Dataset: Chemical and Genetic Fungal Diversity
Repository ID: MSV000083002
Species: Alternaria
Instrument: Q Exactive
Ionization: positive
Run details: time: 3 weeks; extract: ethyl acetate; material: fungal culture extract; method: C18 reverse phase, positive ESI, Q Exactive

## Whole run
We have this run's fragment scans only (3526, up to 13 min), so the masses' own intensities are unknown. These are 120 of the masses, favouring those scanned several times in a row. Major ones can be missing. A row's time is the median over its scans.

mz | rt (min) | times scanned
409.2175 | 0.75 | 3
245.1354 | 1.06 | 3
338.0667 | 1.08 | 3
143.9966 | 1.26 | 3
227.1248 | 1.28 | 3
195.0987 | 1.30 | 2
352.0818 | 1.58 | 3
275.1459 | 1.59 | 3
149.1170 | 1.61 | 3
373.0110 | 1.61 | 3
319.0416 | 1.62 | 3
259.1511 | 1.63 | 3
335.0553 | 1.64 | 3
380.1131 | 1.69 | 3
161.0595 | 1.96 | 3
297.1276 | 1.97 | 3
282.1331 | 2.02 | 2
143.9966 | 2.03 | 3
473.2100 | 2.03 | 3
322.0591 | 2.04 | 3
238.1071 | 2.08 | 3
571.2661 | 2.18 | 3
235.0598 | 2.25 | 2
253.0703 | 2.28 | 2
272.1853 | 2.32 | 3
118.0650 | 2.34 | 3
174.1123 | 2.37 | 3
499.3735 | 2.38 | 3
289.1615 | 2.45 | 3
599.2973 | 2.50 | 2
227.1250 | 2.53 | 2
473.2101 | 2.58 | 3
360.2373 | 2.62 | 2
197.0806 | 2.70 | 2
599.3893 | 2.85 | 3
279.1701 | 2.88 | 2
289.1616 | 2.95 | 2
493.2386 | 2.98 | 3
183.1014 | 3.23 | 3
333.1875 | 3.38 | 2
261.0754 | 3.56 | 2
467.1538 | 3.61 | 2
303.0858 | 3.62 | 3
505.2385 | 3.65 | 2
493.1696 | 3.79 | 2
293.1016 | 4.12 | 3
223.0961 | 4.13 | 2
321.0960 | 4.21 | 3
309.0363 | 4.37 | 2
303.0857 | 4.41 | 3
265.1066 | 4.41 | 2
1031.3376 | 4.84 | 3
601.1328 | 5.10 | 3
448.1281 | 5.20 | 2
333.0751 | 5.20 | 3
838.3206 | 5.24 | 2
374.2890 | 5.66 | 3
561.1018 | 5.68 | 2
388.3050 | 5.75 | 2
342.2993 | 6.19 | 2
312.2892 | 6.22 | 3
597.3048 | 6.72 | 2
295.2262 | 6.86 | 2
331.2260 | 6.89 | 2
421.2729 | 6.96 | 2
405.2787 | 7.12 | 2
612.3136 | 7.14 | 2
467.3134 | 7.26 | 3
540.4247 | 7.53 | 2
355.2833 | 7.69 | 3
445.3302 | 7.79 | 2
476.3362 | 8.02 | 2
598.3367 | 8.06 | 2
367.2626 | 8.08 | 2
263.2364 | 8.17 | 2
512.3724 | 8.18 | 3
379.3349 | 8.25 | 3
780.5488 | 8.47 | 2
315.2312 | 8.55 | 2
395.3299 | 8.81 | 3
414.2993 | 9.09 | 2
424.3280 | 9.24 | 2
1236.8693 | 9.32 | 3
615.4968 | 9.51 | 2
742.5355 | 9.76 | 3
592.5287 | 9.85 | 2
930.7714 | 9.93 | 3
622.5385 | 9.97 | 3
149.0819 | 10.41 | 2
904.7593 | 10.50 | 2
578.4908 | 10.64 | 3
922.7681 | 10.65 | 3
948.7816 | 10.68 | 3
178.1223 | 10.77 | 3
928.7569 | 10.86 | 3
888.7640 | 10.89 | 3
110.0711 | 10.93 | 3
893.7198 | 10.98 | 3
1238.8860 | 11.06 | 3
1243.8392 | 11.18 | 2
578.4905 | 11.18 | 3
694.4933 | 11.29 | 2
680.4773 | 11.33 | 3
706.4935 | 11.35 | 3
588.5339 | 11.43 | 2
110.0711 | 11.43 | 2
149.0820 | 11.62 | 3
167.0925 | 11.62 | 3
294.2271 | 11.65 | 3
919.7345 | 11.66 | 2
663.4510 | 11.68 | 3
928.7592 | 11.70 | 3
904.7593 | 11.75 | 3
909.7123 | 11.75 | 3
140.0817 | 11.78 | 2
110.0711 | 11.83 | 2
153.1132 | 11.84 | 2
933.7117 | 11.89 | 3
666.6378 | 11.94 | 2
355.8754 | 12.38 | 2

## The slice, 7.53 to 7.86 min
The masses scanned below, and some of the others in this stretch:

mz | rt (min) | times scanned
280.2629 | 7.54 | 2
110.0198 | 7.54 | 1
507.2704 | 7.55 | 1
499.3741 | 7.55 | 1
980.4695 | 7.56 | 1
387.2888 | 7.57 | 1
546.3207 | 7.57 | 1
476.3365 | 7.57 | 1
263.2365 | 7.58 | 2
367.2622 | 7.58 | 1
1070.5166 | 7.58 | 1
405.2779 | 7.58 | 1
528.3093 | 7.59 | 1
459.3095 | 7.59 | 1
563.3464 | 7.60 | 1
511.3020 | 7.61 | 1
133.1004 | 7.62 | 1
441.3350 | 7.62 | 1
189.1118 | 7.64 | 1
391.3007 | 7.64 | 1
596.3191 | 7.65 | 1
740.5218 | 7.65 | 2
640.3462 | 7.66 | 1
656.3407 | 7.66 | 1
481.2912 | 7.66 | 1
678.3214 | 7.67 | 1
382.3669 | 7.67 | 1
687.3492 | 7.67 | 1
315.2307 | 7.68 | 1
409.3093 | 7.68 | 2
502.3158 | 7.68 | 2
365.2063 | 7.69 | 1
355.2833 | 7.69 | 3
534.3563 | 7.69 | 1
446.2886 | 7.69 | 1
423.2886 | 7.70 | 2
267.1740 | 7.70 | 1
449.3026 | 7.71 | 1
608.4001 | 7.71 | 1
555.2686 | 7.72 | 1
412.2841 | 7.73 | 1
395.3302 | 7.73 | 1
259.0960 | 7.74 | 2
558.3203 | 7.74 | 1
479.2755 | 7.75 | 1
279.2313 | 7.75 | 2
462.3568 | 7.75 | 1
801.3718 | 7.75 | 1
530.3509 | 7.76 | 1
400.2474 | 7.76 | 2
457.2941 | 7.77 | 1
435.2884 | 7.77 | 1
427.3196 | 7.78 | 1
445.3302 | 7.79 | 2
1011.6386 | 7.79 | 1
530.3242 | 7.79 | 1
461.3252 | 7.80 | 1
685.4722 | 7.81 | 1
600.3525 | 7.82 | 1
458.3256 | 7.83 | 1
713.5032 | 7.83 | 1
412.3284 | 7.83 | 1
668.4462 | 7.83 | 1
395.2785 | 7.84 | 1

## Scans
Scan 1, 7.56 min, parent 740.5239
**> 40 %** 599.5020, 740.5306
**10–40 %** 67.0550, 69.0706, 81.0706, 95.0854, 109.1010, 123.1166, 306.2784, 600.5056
Lipid: PE 36:4 (C41H74NO8P, [M+H]+). Sum composition; the individual chains are not resolved.
Peak assignments: 67.0550: C5H7+; 69.0706: C5H9+; 81.0706: C6H9+; 95.0854: C7H11+; 109.1010: C8H13+; 123.1166: C9H15+; 306.2784: C20H36NO+; 599.5020: C39H67O4+

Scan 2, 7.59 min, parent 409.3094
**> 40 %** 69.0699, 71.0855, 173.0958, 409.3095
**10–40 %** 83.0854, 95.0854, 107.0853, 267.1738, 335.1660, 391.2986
Ion formula C28H41O2+; adduct and structure open. Estimated probability 0.93.
Peak assignments: 69.0699: C5H9+; 71.0855: C5H11+; 83.0854: C6H11+; 95.0854: C7H11+; 107.0853: C8H11+; 173.0958: C12H13O+; 267.1738: C19H23O+; 391.2986: C28H39O+ (loss of H2O); 409.3095: precursor

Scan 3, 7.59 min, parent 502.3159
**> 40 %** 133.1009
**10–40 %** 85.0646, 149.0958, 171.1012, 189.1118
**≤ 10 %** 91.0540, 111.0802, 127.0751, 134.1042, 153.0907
C29H40O6, [M+NH4]+: C12OC(c3ccc(CCC)cc3)OC(C(O)CO)C1OC(c1ccc(CCC)cc1)OC2CCC or an isomer (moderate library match).
Peak assignments: 85.0646: C5H9O+; 91.0540: C7H7+; 133.1009: C10H13+; 149.0958: C10H13O+; 153.0907: C9H13O2+; 171.1012: C9H15O3+; 189.1118: C9H17O4+

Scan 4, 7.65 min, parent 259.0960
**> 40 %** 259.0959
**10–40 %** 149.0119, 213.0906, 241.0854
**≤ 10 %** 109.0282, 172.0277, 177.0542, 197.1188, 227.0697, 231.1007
Ion C15H15O4+, likely [M+H]+ of C15H14O4; structure open. Estimated probability 0.77.
Peak assignments: 109.0282: C6H5O2+; 177.0542: C10H9O3+ (loss of C5H6O); 213.0906: C14H13O2+ (loss of CH2O2); 227.0697: C14H11O3+ (loss of CH4O); 231.1007: C14H15O3+ (loss of CO); 241.0854: C15H13O3+ (loss of H2O); 259.0959: precursor

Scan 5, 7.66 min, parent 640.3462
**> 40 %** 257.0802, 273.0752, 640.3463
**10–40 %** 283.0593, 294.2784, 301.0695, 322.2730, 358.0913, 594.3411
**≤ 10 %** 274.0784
Best ion formula, uncertain: C36H50NO9+. Estimated probability 0.83.
Peak assignments: 257.0802: C15H13O4+; 273.0752: C15H13O5+; 283.0593: C16H11O5+; 294.2784: C19H36NO+; 301.0695: C16H13O6+; 322.2730: C20H36NO2+; 358.0913: C18H16NO7+; 594.3411: C35H48NO7+ (loss of CH2O2); 640.3463: precursor

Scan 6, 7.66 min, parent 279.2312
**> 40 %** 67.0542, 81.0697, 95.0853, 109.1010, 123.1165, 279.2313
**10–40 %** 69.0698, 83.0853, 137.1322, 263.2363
Ion formula C18H31O2+; adduct and structure open. Estimated probability 1.00.
Peak assignments: 67.0542: C5H7+; 69.0698: C5H9+; 81.0697: C6H9+; 83.0853: C6H11+; 95.0853: C7H11+; 109.1010: C8H13+; 123.1165: C9H15+; 137.1322: C10H17+; 279.2313: precursor

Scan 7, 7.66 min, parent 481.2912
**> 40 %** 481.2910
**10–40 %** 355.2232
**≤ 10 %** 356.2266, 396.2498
Ion C28H42NaO5+, likely [M+Na]+ of C28H42O5; structure open. Estimated probability 0.84.
Peak assignments: 355.2232: C21H32NaO3+; 481.2910: precursor

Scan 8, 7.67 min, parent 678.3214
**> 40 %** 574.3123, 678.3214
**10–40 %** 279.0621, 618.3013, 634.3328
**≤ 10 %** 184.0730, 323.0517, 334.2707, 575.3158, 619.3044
Neutral losses: CO2 to 634.3328, C2H4O2 to 618.3013. Formula: undetermined. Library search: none.

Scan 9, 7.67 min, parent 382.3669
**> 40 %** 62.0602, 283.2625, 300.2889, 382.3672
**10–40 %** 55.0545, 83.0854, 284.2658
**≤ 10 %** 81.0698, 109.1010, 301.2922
N-acylethanolamine; NAE 22:1; C24H47NO2; [M+H]+. Double-bond position and branching are not determined.
Peak assignments: 55.0545: C4H7+; 62.0602: C2H8NO+; 81.0698: C6H9+; 83.0854: C6H11+; 109.1010: C8H13+; 283.2625: C18H35O2+ (loss of C6H13N); 300.2889: C18H38NO2+ (loss of C6H10); 382.3672: precursor

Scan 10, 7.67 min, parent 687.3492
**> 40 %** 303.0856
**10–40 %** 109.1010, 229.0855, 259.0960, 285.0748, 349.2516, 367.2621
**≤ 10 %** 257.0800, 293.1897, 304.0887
Low-mass fragments fit 109.1010 C8H13+. Candidate ion formulas, none certain: C39H52NaO9+, score 0.15. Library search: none.

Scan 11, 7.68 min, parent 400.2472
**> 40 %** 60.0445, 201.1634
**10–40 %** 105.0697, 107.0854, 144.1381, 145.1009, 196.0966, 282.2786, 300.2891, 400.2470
[M+H]+ of C24H33NO4. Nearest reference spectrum Altersetin, N1=C(O)C(=C(O)C2(C)C(C=CC=CC)C=CC3CC(C)CCC32)C(=O)C1C(C)O; the fit is partial, so an isomer is as likely. The isomer CC=CC=CC1C=CC2CC(C)CCC2C1(C)C(=O)c1c(O)[nH]c(C(C)O)c1O fits about as well.
Peak assignments: 105.0697: C8H9+; 107.0854: C8H11+; 145.1009: C11H13+; 196.0966: C10H14NO3+; 201.1634: C15H21+; 400.2470: precursor

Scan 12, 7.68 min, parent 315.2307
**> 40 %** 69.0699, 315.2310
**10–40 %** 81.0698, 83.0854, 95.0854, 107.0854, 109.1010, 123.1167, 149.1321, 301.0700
Ion formula C21H31O2+; adduct and structure open. Estimated probability 1.00.
Peak assignments: 69.0699: C5H9+; 81.0698: C6H9+; 83.0854: C6H11+; 95.0854: C7H11+; 107.0854: C8H11+; 109.1010: C8H13+; 123.1167: C9H15+; 149.1321: C11H17+; 315.2310: precursor

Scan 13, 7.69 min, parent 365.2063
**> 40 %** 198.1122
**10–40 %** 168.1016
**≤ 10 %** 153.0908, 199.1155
Candidate ion formulas, none certain: C19H29N2O5+, score 0.51. If right, neutral C19H28N2O5, [M+H]+. Assuming C19H29N2O5+: fragments: 198.1122 C10H16NO3+, 168.1016 C9H14NO2+, 153.0908 C9H13O2+. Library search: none.

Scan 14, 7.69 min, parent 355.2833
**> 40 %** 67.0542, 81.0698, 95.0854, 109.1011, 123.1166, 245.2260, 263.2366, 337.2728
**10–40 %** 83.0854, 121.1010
Ion C21H39O4+, likely [M+H]+ of C21H38O4; structure open. Estimated probability 0.97.
Peak assignments: 67.0542: C5H7+; 81.0698: C6H9+; 83.0854: C6H11+; 95.0854: C7H11+; 109.1011: C8H13+; 121.1010: C9H13+; 123.1166: C9H15+; 245.2260: C18H29+; 263.2366: C18H31O+ (loss of C3H8O3); 337.2728: C21H37O3+ (loss of H2O)

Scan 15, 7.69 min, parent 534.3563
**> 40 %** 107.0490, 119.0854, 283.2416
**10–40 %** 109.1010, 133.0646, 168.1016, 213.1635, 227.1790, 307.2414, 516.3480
Precursor ion composition C34H48NO4+; no structure assigned.
Peak assignments: 107.0490: C7H7O+; 109.1010: C8H13+; 119.0854: C9H11+; 133.0646: C9H9O+; 168.1016: C9H14NO2+; 213.1635: C16H21+; 227.1790: C17H23+; 283.2416: C21H31+; 307.2414: C23H31+; 516.3480: C34H46NO3+ (loss of H2O)

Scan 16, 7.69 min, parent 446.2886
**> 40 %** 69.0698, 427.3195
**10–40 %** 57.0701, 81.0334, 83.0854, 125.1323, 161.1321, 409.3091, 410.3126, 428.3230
Ion formula C26H40NO5+; adduct and structure open. Estimated probability 0.97.
Peak assignments: 57.0701: C4H9+; 69.0698: C5H9+; 81.0334: C5H5O+; 83.0854: C6H11+; 125.1323: C9H17+; 161.1321: C12H17+

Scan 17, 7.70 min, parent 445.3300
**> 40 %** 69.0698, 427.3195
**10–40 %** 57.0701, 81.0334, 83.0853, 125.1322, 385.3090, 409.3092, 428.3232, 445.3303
Ion formula C28H45O4+; adduct and structure open. Estimated probability 1.00.
Peak assignments: 57.0701: C4H9+; 69.0698: C5H9+; 81.0334: C5H5O+; 83.0853: C6H11+; 125.1322: C9H17+; 385.3090: C26H41O2+ (loss of C2H4O2); 409.3092: C28H41O2+ (loss of 2 H2O); 427.3195: C28H43O3+ (loss of H2O); 445.3303: precursor

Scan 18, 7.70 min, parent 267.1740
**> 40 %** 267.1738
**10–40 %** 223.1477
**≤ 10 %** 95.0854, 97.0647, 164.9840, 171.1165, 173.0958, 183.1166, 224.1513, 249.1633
Ion formula C19H23O+; adduct and structure open. Estimated probability 0.99.
Peak assignments: 95.0854: C7H11+; 97.0647: C6H9O+; 171.1165: C13H15+ (loss of C6H8O); 173.0958: C12H13O+ (loss of C7H10); 183.1166: C14H15+ (loss of C5H8O); 223.1477: C17H19+ (loss of C2H4O); 249.1633: C19H21+ (loss of H2O); 267.1738: precursor

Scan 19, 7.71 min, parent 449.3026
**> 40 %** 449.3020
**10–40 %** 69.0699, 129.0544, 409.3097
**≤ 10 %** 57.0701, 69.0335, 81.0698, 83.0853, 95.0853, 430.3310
Best ion formula, uncertain: C28H42NaO3+. Another ion of the same compound would help confirm this. Estimated probability 0.89.
Peak assignments: 57.0701: C4H9+; 69.0335: C4H5O+; 69.0699: C5H9+; 81.0698: C6H9+; 83.0853: C6H11+; 95.0853: C7H11+; 129.0544: C6H9O3+; 409.3097: C28H41O2+ (loss of HNaO); 449.3020: precursor

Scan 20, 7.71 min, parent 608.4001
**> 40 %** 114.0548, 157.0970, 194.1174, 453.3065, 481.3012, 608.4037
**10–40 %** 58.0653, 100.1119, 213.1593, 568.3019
Ion C31H54N5O7+, likely [M+H]+ of C31H53N5O7; structure open. Estimated probability 1.00. Likely class: Peptidomimetics.
Peak assignments: 58.0653: C3H8N+; 100.1119: C6H14N+; 114.0548: C5H8NO2+; 157.0970: C7H13N2O2+; 194.1174: C11H16NO2+; 213.1593: C11H21N2O2+; 453.3065: C23H41N4O5+; 481.3012: C24H41N4O6+; 608.4037: precursor
Chance of each structure for C31H53N5O7 [M+H]+: CCC(C)C1NC(=O)C2CCCN2C(=O)C(C(C)CC)OC(=O)CCNC(=O)C(C)N(C)C(=O)C(C(C)CC)N(C)C1=O (0.07); CCC(C)C1N=C(O)C2CCCN2C(=O)C(CC(C)C)OC(=O)CCN=C(O)C(C)N(C)C(=O)C(C(C)CC)N(C)C1=O (0.06); not listed (0.87)

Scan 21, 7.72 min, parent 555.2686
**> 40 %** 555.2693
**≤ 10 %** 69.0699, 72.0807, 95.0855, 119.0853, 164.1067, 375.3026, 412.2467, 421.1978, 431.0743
Low-mass fragments fit 164.1067 C10H14NO+, 119.0853 C9H11+, 95.0855 C7H11+, 72.0807 C4H10N+, 69.0699 C5H9+. Candidate ion formulas, none certain: C30H39N2O8+, score 0.16. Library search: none.

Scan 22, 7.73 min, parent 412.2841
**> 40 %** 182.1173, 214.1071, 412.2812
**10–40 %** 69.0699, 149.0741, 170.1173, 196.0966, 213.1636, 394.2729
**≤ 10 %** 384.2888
Neutral losses: H2O to 394.2729. Low-mass fragments fit 170.1173 C9H16NO2+, 69.0699 C5H9+. Formula: undetermined. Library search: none.

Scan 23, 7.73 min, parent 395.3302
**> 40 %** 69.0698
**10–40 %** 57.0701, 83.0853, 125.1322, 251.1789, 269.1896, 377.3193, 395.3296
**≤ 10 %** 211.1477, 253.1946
Ion formula C28H43O+; adduct and structure open. Estimated probability 1.00. Likely class: Steroids and steroid derivatives.
Peak assignments: 57.0701: C4H9+; 69.0698: C5H9+; 83.0853: C6H11+; 125.1322: C9H17+; 211.1477: C16H19+; 251.1789: C19H23+; 253.1946: C19H25+; 269.1896: C19H25O+; 377.3193: C28H41+ (loss of H2O); 395.3296: precursor

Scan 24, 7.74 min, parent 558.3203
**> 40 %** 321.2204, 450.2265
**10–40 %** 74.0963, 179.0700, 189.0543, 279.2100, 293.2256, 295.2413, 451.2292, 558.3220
Candidate ion formulas, none certain: C35H44NO5+, score 0.69. Assuming C35H44NO5+: fragment formulas: 450.2265 C27H32NO5+, 321.2204 C23H29O+, 295.2413 C22H31+, 293.2256 C22H29+, 279.2100 C21H27+, 189.0543 C11H9O3+, 179.0700 C10H11O3+, 74.0963 C4H12N+. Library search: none.

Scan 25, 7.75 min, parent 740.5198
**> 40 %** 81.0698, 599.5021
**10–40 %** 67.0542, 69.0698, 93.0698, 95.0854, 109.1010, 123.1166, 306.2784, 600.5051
[M+H]+ of PE 36:4, C41H74NO8P (rule-based lipid annotation).
Peak assignments: 67.0542: C5H7+; 69.0698: C5H9+; 81.0698: C6H9+; 93.0698: C7H9+; 95.0854: C7H11+; 109.1010: C8H13+; 123.1166: C9H15+; 306.2784: C20H36NO+; 599.5021: C39H67O4+

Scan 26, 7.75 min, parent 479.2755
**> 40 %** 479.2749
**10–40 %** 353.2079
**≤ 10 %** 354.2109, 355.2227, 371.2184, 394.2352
Ion C28H40NaO5+, likely [M+Na]+ of C28H40O5; structure open. Estimated probability 0.91.
Peak assignments: 353.2079: C21H30NaO3+; 355.2227: C21H32NaO3+; 371.2184: C21H32NaO4+; 479.2749: precursor

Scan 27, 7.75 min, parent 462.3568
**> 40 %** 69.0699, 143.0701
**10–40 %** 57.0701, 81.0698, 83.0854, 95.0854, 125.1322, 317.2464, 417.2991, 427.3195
Ion formula C28H48NO4+; adduct and structure open. Estimated probability 1.00.
Peak assignments: 57.0701: C4H9+; 69.0699: C5H9+; 81.0698: C6H9+; 83.0854: C6H11+; 95.0854: C7H11+; 125.1322: C9H17+; 143.0701: C7H11O3+; 317.2464: C21H33O2+; 417.2991: C26H41O4+ (loss of C2H7N); 427.3195: C28H43O3+ (loss of H2O + NH3)

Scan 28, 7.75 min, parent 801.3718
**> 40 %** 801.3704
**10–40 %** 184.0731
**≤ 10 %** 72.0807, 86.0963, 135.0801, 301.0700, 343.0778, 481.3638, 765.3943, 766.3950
Neutral losses: HCl to 765.3943. Low-mass fragments fit 135.0801 C9H11O+, 86.0963 C5H12N+, 72.0807 C4H10N+. Formula: undetermined. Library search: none.

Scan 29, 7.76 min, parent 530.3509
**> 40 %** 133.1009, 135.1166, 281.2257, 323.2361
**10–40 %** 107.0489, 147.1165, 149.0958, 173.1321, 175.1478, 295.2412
Low-mass fragments fit 173.1321 C13H17+, 149.0958 C10H13O+, 147.1165 C11H15+, 135.1166 C10H15+, 133.1009 C10H13+, 107.0489 C7H7O+. Formula: undetermined. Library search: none.

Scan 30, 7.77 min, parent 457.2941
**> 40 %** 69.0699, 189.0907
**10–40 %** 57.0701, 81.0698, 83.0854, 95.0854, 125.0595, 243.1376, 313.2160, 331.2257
Ion formula C28H41O5+; adduct and structure open. Estimated probability 0.99.
Peak assignments: 57.0701: C4H9+; 69.0699: C5H9+; 81.0698: C6H9+; 83.0854: C6H11+; 95.0854: C7H11+; 125.0595: C7H9O2+; 189.0907: C12H13O2+; 243.1376: C16H19O2+; 313.2160: C21H29O2+; 331.2257: C21H31O3+

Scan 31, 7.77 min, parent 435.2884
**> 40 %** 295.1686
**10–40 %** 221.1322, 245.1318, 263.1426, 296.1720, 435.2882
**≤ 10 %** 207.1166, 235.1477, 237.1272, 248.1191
Best ion formula, uncertain: C29H39O3+. Estimated probability 0.75.
Peak assignments: 207.1166: C16H15+; 221.1322: C17H17+; 235.1477: C18H19+; 237.1272: C17H17O+; 245.1318: C19H17+; 263.1426: C19H19O+; 295.1686: C20H23O2+; 435.2882: precursor

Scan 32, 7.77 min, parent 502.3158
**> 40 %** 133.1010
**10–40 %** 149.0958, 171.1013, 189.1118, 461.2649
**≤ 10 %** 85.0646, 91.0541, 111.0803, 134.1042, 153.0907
[M+NH4]+ of C29H40O6; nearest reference CCCc1ccc(C2OC(C(O)CO)C3OC(c4ccc(CCC)cc4)OC(CCC)C3O2)cc1, or a close isomer.
Peak assignments: 85.0646: C5H9O+; 91.0541: C7H7+; 133.1010: C10H13+; 149.0958: C10H13O+; 153.0907: C9H13O2+; 171.1013: C9H15O3+; 189.1118: C9H17O4+

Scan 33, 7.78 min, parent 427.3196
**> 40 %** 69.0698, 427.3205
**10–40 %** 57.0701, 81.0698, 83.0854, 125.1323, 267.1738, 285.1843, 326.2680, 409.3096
Ion formula C28H43O3+; adduct and structure open. Estimated probability 1.00.
Peak assignments: 57.0701: C4H9+; 69.0698: C5H9+; 81.0698: C6H9+; 83.0854: C6H11+; 125.1323: C9H17+; 267.1738: C19H23O+; 285.1843: C19H25O2+; 409.3096: C28H41O2+ (loss of H2O); 427.3205: precursor

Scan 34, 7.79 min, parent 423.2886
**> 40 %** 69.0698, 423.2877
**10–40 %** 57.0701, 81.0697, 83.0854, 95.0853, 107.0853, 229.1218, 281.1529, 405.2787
Ion formula C28H39O3+; adduct and structure open. Estimated probability 1.00.
Peak assignments: 57.0701: C4H9+; 69.0698: C5H9+; 81.0697: C6H9+; 83.0854: C6H11+; 95.0853: C7H11+; 107.0853: C8H11+; 229.1218: C15H17O2+; 281.1529: C19H21O2+; 405.2787: C28H37O2+ (loss of H2O); 423.2877: precursor

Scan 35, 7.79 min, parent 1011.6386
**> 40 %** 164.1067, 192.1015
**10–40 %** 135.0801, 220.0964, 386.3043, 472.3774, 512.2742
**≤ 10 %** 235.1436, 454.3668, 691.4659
Low-mass fragments fit 164.1067 C10H14NO+, 135.0801 C9H11O+. Formula: undetermined. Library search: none.

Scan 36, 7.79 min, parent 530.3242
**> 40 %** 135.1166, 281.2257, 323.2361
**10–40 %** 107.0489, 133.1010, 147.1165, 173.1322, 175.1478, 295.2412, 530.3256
Ion C34H44NO4+, likely [M+H]+ of C34H43NO4; structure open. Estimated probability 0.83.
Peak assignments: 107.0489: C7H7O+; 133.1010: C10H13+; 135.1166: C10H15+; 147.1165: C11H15+; 173.1322: C13H17+; 175.1478: C13H19+; 281.2257: C21H29+; 295.2412: C22H31+; 323.2361: C23H31O+; 530.3256: precursor
Chance of each structure for C34H43NO4 [M+H]+: CC1=CC2(C)C(=C(C)C3C4CC(C)CC(C)C4C4Oc5ccc(cc5)CC5(O)CC(C(=O)C2C43)C(O)=N5)C1C (in silico) (0.10); not listed (0.90)

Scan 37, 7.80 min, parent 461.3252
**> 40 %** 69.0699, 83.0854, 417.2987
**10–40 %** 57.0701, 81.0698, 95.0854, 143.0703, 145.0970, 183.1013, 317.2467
Ion formula C28H45O5+; adduct and structure open. Estimated probability 0.98.
Peak assignments: 57.0701: C4H9+; 69.0699: C5H9+; 81.0698: C6H9+; 83.0854: C6H11+; 95.0854: C7H11+; 143.0703: C7H11O3+; 183.1013: C10H15O3+; 317.2467: C21H33O2+; 417.2987: C26H41O4+ (loss of C2H4O)

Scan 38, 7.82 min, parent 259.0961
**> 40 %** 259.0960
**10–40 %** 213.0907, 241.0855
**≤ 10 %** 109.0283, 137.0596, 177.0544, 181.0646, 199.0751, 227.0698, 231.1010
Ion C15H15O4+, likely [M+H]+ of C15H14O4; structure open. Estimated probability 0.92.
Peak assignments: 109.0283: C6H5O2+; 137.0596: C8H9O2+; 177.0544: C10H9O3+ (loss of C5H6O); 181.0646: C13H9O+ (loss of C2H6O3); 199.0751: C13H11O2+ (loss of C2H4O2); 213.0907: C14H13O2+ (loss of CH2O2); 227.0698: C14H11O3+ (loss of CH4O); 231.1010: C14H15O3+ (loss of CO); 241.0855: C15H13O3+ (loss of H2O); 259.0960: precursor

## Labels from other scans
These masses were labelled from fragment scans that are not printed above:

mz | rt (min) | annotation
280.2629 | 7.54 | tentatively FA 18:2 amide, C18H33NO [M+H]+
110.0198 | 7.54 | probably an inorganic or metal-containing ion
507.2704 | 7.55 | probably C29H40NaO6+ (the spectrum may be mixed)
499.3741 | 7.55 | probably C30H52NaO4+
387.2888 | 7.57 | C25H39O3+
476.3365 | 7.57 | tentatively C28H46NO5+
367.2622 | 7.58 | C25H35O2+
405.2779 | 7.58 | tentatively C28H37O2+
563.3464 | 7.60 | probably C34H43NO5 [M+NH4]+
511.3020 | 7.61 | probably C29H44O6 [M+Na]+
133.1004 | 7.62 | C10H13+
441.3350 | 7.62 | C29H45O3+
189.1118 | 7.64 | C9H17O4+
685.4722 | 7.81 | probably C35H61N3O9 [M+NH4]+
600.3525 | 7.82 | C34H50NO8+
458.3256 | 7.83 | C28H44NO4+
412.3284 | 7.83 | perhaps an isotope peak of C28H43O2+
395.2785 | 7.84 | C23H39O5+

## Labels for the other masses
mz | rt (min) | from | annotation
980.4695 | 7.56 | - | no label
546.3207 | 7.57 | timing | probably [M+H]+ of the molecule that gives 563.3464 (C34H43NO5)
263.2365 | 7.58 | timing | probably [M+H-NH3]+ of the molecule that gives 280.2629 (tentatively FA 18:2 amide)
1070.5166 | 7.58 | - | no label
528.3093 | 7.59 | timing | probably [M+H-H2O]+ of the molecule that gives 563.3464 (C34H43NO5)
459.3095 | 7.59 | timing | probably [M+H]+ of the molecule that gives 481.2912 (C28H42O5)
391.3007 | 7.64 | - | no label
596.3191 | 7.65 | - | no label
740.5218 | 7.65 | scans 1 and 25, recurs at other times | PE 36:4, C41H74NO8P [M+H]+ (perhaps background, or a peak's tail)
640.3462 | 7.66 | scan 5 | tentatively C36H50NO9+
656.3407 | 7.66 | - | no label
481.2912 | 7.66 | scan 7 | probably C28H42O5 [M+Na]+
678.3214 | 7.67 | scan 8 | no label
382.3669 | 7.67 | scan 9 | NAE 22:1, C24H47NO2 [M+H]+
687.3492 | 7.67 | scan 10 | no label
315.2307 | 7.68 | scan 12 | C21H31O2+
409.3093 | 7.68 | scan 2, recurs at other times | C28H41O2+ (perhaps background, or a peak's tail)
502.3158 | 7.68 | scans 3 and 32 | tentatively CCCc1ccc(C2OC(C(O)CO)C3OC(c4ccc(CCC)cc4)OC(CCC)C3O2)cc1 or an isomer, C29H40O6 [M+NH4]+
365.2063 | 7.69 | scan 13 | no label
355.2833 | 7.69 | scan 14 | probably C21H38O4 [M+H]+
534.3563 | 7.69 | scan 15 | C34H48NO4+
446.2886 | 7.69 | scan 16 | C26H40NO5+
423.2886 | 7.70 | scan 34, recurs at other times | C28H39O3+ (perhaps background, or a peak's tail)
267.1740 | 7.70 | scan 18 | C19H23O+
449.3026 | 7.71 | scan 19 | tentatively C28H42NaO3+
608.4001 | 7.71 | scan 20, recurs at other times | probably C31H53N5O7 [M+H]+ (perhaps background, or a peak's tail)
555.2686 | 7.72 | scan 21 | no label
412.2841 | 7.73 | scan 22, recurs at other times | no label (perhaps background, or a peak's tail)
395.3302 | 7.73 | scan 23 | C28H43O+
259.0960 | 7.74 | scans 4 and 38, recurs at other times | probably C15H14O4 [M+H]+ (perhaps background, or a peak's tail)
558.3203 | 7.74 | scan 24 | no label
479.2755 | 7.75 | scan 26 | probably C28H40O5 [M+Na]+
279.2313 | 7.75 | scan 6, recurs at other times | C18H31O2+ (perhaps background, or a peak's tail)
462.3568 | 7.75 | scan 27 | C28H48NO4+
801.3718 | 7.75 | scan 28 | no label
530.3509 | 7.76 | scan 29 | no label
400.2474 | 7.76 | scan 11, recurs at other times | tentatively Altersetin or an isomer, C24H33NO4 [M+H]+ (perhaps background, or a peak's tail)
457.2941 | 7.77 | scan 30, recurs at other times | C28H41O5+ (perhaps background, or a peak's tail)
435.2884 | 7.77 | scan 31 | tentatively C29H39O3+
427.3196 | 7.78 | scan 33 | C28H43O3+
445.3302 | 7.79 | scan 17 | C28H45O4+
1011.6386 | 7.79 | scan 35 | no label
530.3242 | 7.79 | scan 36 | probably C34H43NO4 [M+H]+
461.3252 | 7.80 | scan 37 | C28H45O5+
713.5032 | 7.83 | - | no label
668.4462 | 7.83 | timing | probably [M+H]+ of the molecule that gives 685.4722 (C35H61N3O9)

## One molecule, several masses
- At 7.54 min, 2 masses probably come from one molecule, tentatively FA 18:2 amide (C18H33NO): 280.2629 [M+H]+ and 263.2365 [M+H-NH3]+.
- At 7.60 min, 3 masses probably come from one molecule, C34H43NO5: 563.3464 [M+NH4]+, 546.3207 [M+H]+ and 528.3093 [M+H-H2O]+.
- At 7.66 min, 2 masses probably come from one molecule, C28H42O5: 481.2912 [M+Na]+ and 459.3095 [M+H]+.
- At 7.81 min, 2 masses probably come from one molecule, C35H61N3O9: 685.4722 [M+NH4]+ and 668.4462 [M+H]+.